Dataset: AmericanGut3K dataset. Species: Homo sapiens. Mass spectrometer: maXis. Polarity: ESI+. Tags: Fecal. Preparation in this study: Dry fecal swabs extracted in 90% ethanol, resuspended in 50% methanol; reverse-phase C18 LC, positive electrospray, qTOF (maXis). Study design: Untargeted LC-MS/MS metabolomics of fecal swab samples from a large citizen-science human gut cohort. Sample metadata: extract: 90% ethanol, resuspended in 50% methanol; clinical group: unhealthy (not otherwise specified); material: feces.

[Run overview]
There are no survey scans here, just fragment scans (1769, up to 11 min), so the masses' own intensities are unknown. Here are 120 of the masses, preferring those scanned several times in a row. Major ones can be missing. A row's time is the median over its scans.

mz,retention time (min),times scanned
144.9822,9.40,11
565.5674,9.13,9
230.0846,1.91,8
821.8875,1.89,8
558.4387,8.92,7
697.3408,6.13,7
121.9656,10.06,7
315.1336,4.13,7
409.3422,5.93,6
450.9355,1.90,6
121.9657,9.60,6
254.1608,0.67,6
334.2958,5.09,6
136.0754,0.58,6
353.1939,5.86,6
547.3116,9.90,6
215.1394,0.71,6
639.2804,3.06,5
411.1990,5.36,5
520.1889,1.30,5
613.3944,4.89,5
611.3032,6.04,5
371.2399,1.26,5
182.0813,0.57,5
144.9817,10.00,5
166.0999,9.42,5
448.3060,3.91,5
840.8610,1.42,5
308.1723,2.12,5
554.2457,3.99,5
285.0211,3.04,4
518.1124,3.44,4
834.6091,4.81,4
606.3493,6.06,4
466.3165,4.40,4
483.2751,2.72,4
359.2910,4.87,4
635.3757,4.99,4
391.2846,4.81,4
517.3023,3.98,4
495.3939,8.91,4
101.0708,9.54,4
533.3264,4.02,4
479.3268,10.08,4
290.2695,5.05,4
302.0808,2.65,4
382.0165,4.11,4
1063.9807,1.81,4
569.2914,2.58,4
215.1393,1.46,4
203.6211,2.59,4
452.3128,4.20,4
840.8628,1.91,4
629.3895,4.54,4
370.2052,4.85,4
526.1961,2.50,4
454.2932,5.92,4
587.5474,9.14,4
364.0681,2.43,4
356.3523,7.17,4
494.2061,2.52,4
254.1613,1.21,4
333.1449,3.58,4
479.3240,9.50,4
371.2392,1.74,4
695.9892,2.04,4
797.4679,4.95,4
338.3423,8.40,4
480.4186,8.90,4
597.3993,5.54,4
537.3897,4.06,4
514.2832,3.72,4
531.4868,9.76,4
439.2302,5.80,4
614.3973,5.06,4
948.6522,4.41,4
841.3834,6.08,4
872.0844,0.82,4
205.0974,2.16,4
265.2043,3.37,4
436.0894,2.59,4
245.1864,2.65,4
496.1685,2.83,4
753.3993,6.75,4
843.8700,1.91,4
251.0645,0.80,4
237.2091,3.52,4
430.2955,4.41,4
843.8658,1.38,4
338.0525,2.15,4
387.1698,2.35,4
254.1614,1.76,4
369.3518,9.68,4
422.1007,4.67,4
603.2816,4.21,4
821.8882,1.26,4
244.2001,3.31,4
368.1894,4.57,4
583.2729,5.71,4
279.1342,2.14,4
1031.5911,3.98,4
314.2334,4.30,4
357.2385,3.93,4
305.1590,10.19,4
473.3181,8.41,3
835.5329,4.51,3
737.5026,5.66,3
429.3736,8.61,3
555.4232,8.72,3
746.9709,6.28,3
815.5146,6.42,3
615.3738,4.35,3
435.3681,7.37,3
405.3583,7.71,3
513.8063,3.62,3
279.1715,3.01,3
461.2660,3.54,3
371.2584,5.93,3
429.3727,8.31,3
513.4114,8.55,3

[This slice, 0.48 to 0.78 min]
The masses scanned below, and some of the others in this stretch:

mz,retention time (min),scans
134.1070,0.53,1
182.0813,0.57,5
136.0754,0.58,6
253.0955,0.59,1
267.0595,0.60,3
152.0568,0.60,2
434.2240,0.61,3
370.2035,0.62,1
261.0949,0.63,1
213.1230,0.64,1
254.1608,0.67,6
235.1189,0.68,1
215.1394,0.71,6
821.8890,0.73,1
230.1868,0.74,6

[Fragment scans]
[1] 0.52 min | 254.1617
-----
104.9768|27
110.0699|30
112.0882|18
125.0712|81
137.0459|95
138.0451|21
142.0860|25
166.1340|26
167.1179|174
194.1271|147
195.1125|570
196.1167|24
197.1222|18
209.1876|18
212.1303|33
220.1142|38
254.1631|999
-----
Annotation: Formula candidates: C11H20N5O2+ 0.25. Fragments with one fitting formula: 167.1179 C9H15N2O+, 137.0459 C5H5N4O+, 125.0712 C6H9N2O+.

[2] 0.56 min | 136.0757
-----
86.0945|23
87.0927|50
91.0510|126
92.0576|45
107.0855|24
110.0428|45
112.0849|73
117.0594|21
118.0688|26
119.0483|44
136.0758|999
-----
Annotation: Composition C8H10NO+; not identified further. Possibly formed in the source.

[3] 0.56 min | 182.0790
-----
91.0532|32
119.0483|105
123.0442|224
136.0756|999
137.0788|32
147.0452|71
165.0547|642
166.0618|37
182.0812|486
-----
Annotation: Ion formula probably C7H13NNaO3+. A better scan would help confirm this.

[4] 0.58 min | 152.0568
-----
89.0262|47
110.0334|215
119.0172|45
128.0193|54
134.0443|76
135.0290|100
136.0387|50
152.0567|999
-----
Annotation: Composition C5H6N5O+; not identified further. A better scan would help confirm this.

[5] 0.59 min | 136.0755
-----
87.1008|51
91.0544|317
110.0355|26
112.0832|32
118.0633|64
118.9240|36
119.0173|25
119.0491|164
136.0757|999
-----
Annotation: Composition C8H10NO+; not identified further. A better scan would help confirm this. Estimated probability 0.98.
Peak formulas, by exact mass:
  m/z 91.0544 C7H7+
  m/z 119.0491 C8H7O+
  m/z 136.0757 C8H10NO+ precursor

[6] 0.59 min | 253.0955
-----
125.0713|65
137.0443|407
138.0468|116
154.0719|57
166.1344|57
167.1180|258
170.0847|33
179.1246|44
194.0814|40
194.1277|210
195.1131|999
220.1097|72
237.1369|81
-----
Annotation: Fragments with one fitting formula: 125.0713 C6H9N2O+.

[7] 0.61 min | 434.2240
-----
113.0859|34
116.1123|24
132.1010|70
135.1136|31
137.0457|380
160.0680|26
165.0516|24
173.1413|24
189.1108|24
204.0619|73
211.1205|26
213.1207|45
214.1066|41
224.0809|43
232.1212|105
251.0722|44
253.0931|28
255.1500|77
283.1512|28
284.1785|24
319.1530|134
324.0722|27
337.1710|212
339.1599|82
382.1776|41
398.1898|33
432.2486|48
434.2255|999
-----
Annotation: Fragments with one fitting formula: 137.0457 C5H5N4O+.

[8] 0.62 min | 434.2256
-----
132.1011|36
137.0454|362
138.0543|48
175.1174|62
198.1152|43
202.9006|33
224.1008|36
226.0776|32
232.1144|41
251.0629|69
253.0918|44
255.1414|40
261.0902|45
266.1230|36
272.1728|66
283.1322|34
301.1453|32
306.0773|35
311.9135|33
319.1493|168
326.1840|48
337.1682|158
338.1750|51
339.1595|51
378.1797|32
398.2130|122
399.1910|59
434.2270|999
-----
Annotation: Precursor loses C6H10O5 to 272.1728. Fragments with one fitting formula: 137.0454 C5H5N4O+.

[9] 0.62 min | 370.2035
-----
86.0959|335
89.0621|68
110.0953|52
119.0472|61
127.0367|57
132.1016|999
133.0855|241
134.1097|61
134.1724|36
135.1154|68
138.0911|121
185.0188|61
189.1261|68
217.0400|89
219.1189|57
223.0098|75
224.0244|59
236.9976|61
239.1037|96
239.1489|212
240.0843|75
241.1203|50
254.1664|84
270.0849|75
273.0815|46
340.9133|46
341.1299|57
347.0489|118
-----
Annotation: Fragments with one fitting formula: 138.0911 C8H12NO+, 133.0855 C6H13O3+, 132.1016 C6H14NO2+, 86.0959 C5H12N+. Commonly read as 133.0855 (polyethylene glycol unit), 86.0959 (leucine or isoleucine immonium), though other structures fit.

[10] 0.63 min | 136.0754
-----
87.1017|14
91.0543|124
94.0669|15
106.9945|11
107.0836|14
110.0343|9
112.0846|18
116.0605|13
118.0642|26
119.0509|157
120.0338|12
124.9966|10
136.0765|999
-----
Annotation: Composition C8H10NO+; not identified further. A better scan would help confirm this.

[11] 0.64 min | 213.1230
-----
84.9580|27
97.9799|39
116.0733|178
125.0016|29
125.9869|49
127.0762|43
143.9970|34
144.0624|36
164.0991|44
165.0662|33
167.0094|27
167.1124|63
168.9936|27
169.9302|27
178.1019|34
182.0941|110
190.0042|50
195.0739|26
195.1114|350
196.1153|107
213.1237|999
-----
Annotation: Ion formula probably C10H17N2O3+.

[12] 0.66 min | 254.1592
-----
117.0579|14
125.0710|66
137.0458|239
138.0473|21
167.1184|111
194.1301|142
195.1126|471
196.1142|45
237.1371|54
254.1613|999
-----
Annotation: Fragments with one fitting formula: 137.0458 C5H5N4O+.

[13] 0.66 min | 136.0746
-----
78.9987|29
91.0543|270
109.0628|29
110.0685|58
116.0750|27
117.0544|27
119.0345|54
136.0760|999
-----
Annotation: Precursor loses HCN to 109.0628. Fragments with one fitting formula: 91.0543 C7H7+. Commonly read as 91.0543 (benzyl or tropylium), though other structures fit.

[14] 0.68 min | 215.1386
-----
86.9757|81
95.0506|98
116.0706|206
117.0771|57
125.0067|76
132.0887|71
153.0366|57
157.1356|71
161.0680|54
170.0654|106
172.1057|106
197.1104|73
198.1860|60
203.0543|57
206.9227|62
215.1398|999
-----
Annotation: Ion formula probably C10H19N2O3+. A better scan would help confirm this.

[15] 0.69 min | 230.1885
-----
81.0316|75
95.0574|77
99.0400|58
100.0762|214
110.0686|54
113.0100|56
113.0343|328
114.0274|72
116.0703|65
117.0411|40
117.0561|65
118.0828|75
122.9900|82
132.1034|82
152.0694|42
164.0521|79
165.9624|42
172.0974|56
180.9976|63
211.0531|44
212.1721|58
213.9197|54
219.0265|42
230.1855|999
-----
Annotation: Fragments with one fitting formula: 100.0762 C5H10NO+.

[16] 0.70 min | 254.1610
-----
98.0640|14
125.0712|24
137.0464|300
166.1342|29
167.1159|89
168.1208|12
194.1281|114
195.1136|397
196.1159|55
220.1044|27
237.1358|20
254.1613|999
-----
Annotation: C11H20N5O2+; most likely C11H19N5O2 as [M+H]+. No structure assigned. Estimated probability 0.96. Likely class: Carboxylic acids and derivatives.
Candidates for C11H19N5O2 [M+H]+, with the chance of each:
  Verpacamide A, NC(N)=NCCCC1NC(=O)C2CCCN2C1=O: 0.51
  something else: 0.49
Peak formulas, by exact mass:
  m/z 125.0712 C6H9N2O+
  m/z 137.0464 C5H5N4O+
  m/z 166.1342 C9H16N3+
  m/z 167.1159 C7H13N5+•
  m/z 194.1281 C10H16N3O+
  m/z 195.1136 C10H15N2O2+
  m/z 254.1613 C11H20N5O2+ precursor

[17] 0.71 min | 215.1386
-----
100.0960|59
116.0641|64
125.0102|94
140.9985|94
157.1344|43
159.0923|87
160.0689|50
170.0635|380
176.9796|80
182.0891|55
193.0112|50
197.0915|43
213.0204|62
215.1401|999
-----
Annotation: Ion formula probably C10H19N2O3+. A better scan would help confirm this.

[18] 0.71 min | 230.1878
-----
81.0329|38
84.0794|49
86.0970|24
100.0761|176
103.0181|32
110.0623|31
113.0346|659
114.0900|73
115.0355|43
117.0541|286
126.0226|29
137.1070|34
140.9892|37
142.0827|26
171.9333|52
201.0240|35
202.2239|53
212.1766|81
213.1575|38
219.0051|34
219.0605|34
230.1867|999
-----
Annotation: Precursor loses H2O to 212.1766. Fragments with one fitting formula: 100.0761 C5H10NO+.

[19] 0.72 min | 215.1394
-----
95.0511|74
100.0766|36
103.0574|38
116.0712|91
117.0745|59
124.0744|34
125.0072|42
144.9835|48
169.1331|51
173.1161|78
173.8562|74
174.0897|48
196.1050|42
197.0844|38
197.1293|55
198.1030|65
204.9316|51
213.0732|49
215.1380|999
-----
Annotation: C10H19N2O3+; most likely C10H18N2O3 as [M+H]+. No structure assigned.

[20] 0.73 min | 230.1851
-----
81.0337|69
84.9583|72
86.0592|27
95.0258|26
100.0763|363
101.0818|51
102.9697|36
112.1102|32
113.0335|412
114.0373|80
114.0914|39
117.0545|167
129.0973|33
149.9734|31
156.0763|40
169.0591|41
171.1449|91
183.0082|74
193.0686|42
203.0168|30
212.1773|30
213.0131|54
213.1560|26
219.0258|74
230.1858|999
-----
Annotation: Fragments with one fitting formula: 114.0914 C6H12NO+.

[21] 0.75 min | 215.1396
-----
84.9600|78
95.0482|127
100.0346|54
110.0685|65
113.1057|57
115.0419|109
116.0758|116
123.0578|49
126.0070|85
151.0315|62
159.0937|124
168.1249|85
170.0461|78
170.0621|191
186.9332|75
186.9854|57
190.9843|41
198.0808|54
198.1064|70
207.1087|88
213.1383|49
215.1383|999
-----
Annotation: Composition C10H19N2O3+; not identified further. A better scan would help confirm this.

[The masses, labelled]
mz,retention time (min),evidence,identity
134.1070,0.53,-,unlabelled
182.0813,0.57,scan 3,tentatively C7H13NNaO3+
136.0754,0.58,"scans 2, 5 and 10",probably C8H10NO+
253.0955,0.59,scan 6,unlabelled
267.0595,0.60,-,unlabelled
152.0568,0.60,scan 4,probably C5H6N5O+
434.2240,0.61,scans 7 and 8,unlabelled
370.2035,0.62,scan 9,unlabelled
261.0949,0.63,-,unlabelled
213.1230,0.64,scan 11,tentatively C10H17N2O3+
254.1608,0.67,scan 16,probably C11H19N5O2 [M+H]+
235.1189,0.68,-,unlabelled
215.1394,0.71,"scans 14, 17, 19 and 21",probably C10H18N2O3 [M+H]+
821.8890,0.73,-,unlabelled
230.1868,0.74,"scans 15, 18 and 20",unlabelled